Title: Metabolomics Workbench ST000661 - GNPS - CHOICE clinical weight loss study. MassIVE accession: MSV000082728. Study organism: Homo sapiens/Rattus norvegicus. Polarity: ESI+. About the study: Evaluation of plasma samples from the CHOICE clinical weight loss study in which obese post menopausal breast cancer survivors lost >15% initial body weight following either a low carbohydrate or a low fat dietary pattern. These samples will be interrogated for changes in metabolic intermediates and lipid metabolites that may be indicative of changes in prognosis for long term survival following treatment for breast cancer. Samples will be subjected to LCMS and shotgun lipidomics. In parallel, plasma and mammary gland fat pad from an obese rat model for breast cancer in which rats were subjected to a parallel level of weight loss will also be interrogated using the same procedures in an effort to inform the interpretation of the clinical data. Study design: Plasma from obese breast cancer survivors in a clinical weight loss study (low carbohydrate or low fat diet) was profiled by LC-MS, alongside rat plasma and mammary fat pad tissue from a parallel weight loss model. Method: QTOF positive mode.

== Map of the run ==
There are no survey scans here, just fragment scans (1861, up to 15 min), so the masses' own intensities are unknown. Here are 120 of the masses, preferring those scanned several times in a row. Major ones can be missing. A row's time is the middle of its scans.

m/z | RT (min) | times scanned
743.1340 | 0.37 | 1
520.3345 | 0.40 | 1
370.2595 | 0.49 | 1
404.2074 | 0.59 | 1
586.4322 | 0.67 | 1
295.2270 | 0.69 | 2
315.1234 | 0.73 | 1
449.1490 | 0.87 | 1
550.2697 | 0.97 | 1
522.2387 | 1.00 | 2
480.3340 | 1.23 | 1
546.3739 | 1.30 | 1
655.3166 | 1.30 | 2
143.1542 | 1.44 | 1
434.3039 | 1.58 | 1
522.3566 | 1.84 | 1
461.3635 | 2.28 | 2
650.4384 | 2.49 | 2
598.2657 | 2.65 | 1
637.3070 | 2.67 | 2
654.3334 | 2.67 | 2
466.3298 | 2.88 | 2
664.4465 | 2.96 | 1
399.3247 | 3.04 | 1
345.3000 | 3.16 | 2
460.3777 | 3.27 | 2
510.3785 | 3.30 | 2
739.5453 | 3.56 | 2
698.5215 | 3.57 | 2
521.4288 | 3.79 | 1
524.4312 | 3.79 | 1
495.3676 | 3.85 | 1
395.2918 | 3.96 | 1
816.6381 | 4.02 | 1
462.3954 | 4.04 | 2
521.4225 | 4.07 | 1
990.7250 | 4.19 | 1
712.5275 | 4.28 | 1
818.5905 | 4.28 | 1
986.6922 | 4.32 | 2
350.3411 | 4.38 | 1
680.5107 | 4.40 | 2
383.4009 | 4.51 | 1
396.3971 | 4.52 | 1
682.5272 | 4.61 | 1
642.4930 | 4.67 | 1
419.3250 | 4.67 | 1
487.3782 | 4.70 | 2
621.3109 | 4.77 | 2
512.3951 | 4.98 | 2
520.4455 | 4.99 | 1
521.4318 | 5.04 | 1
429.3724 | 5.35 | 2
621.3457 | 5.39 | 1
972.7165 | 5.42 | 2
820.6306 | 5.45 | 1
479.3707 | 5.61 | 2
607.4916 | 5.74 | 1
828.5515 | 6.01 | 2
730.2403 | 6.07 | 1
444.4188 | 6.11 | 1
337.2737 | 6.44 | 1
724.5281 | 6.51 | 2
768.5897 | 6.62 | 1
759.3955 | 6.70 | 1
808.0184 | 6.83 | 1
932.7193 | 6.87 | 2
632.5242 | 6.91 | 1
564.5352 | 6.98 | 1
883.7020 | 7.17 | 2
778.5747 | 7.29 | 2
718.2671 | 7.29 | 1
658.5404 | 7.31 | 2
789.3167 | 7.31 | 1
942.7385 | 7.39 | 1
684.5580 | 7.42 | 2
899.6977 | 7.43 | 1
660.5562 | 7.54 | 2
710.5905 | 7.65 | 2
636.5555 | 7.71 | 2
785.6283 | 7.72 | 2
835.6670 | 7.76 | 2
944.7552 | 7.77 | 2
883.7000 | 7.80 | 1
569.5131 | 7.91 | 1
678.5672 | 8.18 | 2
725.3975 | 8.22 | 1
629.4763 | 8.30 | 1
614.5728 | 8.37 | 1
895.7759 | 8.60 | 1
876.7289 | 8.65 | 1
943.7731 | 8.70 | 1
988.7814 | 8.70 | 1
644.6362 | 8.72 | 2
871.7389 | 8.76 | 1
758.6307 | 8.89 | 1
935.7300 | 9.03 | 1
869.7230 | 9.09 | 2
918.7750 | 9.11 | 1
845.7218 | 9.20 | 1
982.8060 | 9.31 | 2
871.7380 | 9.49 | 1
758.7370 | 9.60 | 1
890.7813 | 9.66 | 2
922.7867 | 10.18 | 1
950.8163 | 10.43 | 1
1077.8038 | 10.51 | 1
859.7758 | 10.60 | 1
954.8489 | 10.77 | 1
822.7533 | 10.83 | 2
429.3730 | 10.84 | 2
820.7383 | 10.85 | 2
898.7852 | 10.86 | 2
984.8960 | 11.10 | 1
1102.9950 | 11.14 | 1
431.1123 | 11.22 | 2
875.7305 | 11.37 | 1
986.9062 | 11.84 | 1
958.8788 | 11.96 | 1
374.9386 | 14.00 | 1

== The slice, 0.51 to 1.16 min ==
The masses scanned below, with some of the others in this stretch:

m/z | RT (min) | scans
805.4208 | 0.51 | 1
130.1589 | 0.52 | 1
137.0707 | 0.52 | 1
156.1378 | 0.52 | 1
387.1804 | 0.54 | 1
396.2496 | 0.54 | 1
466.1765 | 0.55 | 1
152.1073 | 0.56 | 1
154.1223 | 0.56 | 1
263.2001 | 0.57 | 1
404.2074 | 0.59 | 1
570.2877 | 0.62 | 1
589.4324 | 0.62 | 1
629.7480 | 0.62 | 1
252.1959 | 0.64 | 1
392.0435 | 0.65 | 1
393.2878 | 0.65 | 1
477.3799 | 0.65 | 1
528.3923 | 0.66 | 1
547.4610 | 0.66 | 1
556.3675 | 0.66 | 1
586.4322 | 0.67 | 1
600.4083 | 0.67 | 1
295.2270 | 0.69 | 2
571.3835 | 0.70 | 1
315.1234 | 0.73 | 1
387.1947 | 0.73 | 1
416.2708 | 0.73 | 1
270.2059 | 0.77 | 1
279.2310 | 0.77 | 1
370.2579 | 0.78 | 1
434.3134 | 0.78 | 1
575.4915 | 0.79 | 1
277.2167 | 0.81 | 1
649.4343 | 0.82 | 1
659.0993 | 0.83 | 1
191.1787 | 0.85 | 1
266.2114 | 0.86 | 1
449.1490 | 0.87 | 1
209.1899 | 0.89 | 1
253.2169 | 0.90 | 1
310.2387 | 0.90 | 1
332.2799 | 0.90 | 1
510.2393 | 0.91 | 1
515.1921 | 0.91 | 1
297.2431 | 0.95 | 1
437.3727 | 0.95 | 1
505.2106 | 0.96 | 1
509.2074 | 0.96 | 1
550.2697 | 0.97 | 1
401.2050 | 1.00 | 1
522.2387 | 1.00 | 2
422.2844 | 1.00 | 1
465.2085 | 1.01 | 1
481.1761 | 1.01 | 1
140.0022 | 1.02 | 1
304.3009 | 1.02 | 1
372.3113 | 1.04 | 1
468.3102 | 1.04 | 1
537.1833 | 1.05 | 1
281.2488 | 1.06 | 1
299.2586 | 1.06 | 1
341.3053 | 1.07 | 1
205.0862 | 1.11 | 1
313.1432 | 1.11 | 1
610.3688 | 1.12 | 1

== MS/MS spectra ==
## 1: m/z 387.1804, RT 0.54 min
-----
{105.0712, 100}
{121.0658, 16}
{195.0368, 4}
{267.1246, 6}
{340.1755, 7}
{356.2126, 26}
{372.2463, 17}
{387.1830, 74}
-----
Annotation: Ion formula C22H27O6+; adduct and structure open. A better scan would help confirm this.

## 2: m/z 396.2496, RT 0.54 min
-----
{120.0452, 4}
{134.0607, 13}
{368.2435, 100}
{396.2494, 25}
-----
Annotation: Ranked ion formulas (unconfirmed): C20H34N3O5+, score 0.69. The first would be C20H33N3O5 as [M+H]+. If C20H34N3O5+: assigned product ions: 134.0607 C8H8NO+, 120.0452 C7H6NO+.

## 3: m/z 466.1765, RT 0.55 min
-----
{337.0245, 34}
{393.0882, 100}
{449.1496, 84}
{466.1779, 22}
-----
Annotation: Ranked ion formulas (unconfirmed): C28H24N3O4+, score 0.70; C23H29N3NaO4S+, score 0.16. If C28H24N3O4+: peaks explained: 449.1496 C28H21N2O4+, 393.0882 C24H13N2O4+. Losses from the precursor: NH3 to 449.1496.

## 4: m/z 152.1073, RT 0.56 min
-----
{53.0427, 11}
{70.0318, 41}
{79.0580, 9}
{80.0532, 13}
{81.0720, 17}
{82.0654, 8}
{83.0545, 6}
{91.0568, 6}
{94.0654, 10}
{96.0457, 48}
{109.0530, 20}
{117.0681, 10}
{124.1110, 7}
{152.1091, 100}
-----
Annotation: Losses from the precursor: C4H8 to 96.0457. Small ions: 94.0654 C6H8N+, 82.0654 C5H8N+.

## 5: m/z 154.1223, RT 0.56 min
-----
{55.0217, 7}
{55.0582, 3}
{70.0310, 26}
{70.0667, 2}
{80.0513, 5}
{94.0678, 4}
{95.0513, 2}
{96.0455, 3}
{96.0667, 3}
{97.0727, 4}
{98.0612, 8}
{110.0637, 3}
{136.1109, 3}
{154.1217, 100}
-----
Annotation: Best ion formula, uncertain: C9H16NO+. A better scan would help confirm this.

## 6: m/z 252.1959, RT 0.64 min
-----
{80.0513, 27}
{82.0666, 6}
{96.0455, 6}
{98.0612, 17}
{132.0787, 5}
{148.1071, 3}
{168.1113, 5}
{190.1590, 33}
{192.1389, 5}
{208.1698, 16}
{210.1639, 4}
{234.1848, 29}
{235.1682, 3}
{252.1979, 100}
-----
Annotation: Ion formula C15H26NO2+; adduct and structure open.
Assigned peaks: 190.1590 C13H20N+ (C2H6O2 lost); 192.1389 C12H18NO+ (C3H8O lost); 208.1698 C13H22NO+ (C2H4O lost); 234.1848 C15H24NO+ (H2O lost); 252.1979 C15H26NO2+ (precursor)

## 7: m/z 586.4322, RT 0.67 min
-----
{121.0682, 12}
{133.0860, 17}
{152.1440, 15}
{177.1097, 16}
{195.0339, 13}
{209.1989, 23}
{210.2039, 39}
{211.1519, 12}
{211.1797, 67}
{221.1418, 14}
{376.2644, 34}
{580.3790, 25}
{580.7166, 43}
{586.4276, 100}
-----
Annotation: Best ion formula, uncertain: C32H60NO8+. The call may need more than this one scan.

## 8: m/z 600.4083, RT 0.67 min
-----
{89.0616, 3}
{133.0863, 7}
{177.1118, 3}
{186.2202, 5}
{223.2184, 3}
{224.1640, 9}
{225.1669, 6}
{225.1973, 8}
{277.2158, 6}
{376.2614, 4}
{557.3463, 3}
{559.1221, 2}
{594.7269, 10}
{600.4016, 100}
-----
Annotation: Small ions: 133.0863 C6H13O3+. Often a marker: 133.0863 (polyethylene glycol unit); isomers are possible.

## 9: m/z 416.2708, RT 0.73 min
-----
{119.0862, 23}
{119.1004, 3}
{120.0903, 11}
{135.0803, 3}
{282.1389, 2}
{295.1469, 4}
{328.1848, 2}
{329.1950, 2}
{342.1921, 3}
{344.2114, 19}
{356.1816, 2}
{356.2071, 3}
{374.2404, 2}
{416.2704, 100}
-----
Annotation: Small ions: 119.0862 C9H11+.

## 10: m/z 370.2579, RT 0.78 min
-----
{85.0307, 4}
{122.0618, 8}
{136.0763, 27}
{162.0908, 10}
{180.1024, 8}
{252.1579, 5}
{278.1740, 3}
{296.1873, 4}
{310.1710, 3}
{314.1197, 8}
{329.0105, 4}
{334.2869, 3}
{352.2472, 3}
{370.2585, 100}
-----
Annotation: Ion formula C20H36NO5+; adduct and structure open.
Assigned peaks: 136.0763 C8H10NO+; 162.0908 C10H12NO+; 180.1024 C10H14NO2+; 296.1873 C16H26NO4+ (C4H10O lost); 352.2472 C20H34NO4+ (H2O lost); 370.2585 C20H36NO5+ (precursor)

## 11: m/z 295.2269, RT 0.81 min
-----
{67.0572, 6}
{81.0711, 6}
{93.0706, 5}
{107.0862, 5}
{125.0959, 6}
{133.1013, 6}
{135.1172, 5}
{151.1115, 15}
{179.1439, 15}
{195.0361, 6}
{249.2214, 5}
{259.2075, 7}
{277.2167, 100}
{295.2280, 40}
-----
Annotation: Ion formula C18H31O3+; adduct and structure open.
Assigned peaks: 93.0706 C7H9+; 107.0862 C8H11+; 125.0959 C8H13O+; 133.1013 C10H13+; 135.1172 C10H15+; 151.1115 C10H15O+; 179.1439 C12H19O+; 249.2214 C17H29O+ (CH2O2 lost); 259.2075 C18H27O+ (2 H2O lost); 277.2167 C18H29O2+ (H2O lost); 295.2280 C18H31O3+ (precursor)

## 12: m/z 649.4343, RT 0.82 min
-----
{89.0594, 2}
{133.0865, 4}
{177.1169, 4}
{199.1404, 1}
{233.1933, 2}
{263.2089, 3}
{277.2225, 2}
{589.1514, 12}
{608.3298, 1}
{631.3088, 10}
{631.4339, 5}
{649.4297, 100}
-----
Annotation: Small ions: 133.0865 C6H13O3+, 89.0594 C4H9O2+. Often a marker: 133.0865 (polyethylene glycol unit), 89.0594 (polyethylene glycol unit); isomers are possible.

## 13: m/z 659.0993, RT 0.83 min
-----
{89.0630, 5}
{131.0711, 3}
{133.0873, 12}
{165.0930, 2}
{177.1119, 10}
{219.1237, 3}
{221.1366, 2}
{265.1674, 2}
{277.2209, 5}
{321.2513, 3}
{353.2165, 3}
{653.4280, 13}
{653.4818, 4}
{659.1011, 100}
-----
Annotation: Small ions: 131.0711 C6H11O3+.

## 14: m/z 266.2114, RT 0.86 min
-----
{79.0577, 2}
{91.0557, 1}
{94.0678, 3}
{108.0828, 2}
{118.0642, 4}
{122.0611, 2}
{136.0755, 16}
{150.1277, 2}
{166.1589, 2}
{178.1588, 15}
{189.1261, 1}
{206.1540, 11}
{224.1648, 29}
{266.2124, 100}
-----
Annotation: Ion formula C16H28NO2+; adduct and structure open.
Assigned peaks: 122.0611 C7H8NO+; 136.0755 C8H10NO+; 150.1277 C10H16N+; 166.1589 C11H20N+; 178.1588 C12H20N+ (C4H8O2 lost); 206.1540 C13H20NO+ (C3H8O lost); 224.1648 C13H22NO2+ (C3H6 lost); 266.2124 C16H28NO2+ (precursor)

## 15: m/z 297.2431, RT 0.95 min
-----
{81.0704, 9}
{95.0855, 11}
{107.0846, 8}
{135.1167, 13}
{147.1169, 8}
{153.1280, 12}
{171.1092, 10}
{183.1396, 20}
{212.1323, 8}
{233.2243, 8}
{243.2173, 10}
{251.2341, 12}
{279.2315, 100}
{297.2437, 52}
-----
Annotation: Ion formula C18H33O3+; adduct and structure open.
Assigned peaks: 81.0704 C6H9+; 95.0855 C7H11+; 135.1167 C10H15+; 147.1169 C11H15+; 153.1280 C10H17O+; 279.2315 C18H31O2+ (H2O lost); 297.2437 C18H33O3+ (precursor)

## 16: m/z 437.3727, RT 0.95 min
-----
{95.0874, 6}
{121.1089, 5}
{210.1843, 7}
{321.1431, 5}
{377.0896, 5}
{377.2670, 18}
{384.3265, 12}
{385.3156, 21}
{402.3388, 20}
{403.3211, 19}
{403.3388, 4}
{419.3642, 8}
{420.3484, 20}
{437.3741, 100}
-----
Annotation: Best ion formula, uncertain: C26H49N2O3+.

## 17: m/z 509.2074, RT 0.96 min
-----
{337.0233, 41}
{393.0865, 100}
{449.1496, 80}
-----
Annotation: Ranked ion formulas (unconfirmed): C22H39O9P2+, score 0.48; C31H29N2O5+, score 0.14.

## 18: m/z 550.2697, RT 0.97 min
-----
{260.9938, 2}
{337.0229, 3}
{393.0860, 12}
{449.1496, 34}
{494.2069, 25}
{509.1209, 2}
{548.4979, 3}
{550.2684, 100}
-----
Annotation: Ranked ion formulas (unconfirmed): C34H36N3O4+, score 0.08. Losses from the precursor: C4H8 to 494.2069.

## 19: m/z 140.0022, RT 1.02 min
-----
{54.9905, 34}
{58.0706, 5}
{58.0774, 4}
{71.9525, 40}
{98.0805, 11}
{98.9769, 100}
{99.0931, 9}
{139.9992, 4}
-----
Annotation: Likely inorganic or metal-containing ion.

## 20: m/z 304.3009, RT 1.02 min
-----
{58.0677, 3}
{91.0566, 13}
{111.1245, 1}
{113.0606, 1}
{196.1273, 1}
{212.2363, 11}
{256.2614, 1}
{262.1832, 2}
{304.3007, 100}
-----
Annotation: Ion formula C21H38N+; adduct and structure open. A better scan would help confirm this.

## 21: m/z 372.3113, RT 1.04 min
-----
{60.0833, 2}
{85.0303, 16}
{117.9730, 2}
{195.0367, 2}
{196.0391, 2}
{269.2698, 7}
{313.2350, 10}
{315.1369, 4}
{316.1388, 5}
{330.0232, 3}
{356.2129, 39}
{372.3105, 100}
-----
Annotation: Best ion formula, uncertain: C21H42NO4+.

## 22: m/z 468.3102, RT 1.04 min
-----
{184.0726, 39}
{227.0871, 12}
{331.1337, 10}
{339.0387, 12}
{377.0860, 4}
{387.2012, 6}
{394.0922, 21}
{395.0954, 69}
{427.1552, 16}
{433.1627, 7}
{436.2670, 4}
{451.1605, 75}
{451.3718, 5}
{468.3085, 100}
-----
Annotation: Best ion formula, uncertain: C22H47NO7P+. A better scan would help confirm this.

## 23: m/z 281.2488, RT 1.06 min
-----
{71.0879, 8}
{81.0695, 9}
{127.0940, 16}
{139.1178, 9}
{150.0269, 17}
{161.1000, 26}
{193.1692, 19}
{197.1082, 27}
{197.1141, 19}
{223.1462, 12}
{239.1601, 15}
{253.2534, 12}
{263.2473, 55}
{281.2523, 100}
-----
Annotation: Losses from the precursor: CO to 253.2534. Small ions: 81.0695 C6H9+.

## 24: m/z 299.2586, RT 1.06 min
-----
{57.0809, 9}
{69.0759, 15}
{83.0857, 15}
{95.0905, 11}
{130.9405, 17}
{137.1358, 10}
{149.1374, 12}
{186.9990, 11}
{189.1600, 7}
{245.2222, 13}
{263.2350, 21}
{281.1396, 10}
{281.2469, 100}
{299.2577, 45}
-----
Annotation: Ion C18H35O3+, likely [M+H]+ of C18H34O3; structure open. A better scan would help confirm this.
Assigned peaks: 83.0857 C6H11+; 281.2469 C18H33O2+ (H2O lost); 299.2577 C18H35O3+ (precursor)
Possible structures (probability): 10-Oxooctadecanoic acid, CCCCCCCCC(=O)CCCCCCCCC(=O)O as [M+H]+ (0.06); 12-Oxooctadecanoic acid, CCCCCCC(=O)CCCCCCCCCCC(=O)O as [M+H]+ (0.03); 9,10-Dihydroxystearic acid, CCCCCCCCC(O)C(O)CCCCCCCC(=O)O as [M+H-H2O]+ (0.03); none of these (0.88)

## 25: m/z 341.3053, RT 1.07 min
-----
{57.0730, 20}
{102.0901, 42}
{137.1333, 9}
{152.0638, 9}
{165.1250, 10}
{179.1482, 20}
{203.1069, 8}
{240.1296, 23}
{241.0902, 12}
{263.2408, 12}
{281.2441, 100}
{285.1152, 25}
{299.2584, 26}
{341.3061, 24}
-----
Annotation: Best ion formula, uncertain: C21H41O3+.

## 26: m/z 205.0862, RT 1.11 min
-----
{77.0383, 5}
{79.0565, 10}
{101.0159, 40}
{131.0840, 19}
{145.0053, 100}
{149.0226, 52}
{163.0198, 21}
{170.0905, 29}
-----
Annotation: Ion formula C12H13O3+; adduct and structure open. A better scan would help confirm this. Some main peaks are unassigned, so the spectrum may be mixed.

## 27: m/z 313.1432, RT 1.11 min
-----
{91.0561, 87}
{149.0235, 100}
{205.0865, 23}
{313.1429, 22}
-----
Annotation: Tentatively Benzyl butyl phthalate, CCCCOC(=O)c1ccccc1C(=O)OCc1ccccc1 or a related isomer (C19H20O4, [M+H]+). Class: Benzene and substituted derivatives.
Assigned peaks: 149.0235 C8H5O3+; 205.0865 C12H13O3+; 313.1429 C19H21O4+ (precursor)

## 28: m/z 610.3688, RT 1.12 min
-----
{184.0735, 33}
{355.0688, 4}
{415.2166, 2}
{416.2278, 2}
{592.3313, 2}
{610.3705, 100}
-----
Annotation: Best ion formula, uncertain: C29H57NO10P+.
Assigned peaks: 184.0735 C5H15NO4P+; 610.3705 C29H57NO10P+ (precursor)

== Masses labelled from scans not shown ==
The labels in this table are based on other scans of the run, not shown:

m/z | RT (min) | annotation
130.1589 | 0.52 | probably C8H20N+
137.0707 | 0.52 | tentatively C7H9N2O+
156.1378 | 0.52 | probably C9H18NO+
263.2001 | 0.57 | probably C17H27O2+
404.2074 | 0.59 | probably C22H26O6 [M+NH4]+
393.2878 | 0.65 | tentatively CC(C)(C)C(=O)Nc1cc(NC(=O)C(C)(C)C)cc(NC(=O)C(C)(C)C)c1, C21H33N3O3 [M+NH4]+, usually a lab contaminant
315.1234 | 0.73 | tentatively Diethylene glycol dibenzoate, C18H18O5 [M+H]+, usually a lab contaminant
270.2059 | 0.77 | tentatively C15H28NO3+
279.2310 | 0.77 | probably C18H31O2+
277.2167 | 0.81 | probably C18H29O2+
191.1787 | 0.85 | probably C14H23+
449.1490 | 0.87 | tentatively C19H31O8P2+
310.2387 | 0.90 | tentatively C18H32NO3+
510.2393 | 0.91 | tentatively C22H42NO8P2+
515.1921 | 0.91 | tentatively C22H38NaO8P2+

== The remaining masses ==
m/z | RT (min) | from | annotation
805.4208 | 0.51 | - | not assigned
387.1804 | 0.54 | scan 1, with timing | probably [M+H]+ of the molecule that gives 404.2074 (C22H26O6)
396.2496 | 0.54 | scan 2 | not assigned
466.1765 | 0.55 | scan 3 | not assigned
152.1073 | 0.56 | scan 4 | not assigned
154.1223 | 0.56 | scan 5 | tentatively C9H16NO+
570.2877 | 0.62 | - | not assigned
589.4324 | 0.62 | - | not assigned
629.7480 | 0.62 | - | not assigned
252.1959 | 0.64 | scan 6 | C15H26NO2+
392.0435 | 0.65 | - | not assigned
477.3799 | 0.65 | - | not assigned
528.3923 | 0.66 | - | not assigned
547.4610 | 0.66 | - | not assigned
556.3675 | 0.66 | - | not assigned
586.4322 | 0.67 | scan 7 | tentatively C32H60NO8+
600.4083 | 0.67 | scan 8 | not assigned
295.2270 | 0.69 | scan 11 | C18H31O3+
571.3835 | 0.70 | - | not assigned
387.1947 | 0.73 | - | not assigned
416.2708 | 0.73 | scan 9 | not assigned
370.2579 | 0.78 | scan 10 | C20H36NO5+
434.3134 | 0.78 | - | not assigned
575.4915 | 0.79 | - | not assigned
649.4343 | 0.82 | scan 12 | not assigned
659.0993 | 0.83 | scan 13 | not assigned
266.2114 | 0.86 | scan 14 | C16H28NO2+
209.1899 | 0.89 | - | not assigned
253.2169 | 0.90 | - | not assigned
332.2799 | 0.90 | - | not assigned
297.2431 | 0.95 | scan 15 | C18H33O3+
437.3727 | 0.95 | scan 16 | tentatively C26H49N2O3+
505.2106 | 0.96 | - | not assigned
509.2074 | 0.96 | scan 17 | not assigned
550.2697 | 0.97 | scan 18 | not assigned
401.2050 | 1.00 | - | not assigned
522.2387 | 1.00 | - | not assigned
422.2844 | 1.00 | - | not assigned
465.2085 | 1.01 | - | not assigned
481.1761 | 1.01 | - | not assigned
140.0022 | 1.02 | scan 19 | probably an inorganic or metal-containing ion
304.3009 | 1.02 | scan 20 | probably C21H38N+
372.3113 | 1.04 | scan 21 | tentatively C21H42NO4+
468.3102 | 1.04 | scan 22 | tentatively C22H47NO7P+
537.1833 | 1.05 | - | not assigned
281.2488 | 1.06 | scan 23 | not assigned
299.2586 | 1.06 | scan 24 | probably C18H34O3 [M+H]+
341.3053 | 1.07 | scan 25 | tentatively C21H41O3+
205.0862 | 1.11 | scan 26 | probably C12H13O3+ (the spectrum may be mixed)
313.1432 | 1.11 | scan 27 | tentatively Benzyl butyl phthalate or an isomer, C19H20O4 [M+H]+, usually a lab contaminant
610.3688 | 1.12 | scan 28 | tentatively C29H57NO10P+

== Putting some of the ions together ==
- At 0.59 min, 2 masses probably come from one molecule, C22H26O6: 404.2074 [M+NH4]+ and 387.1804 [M+H]+.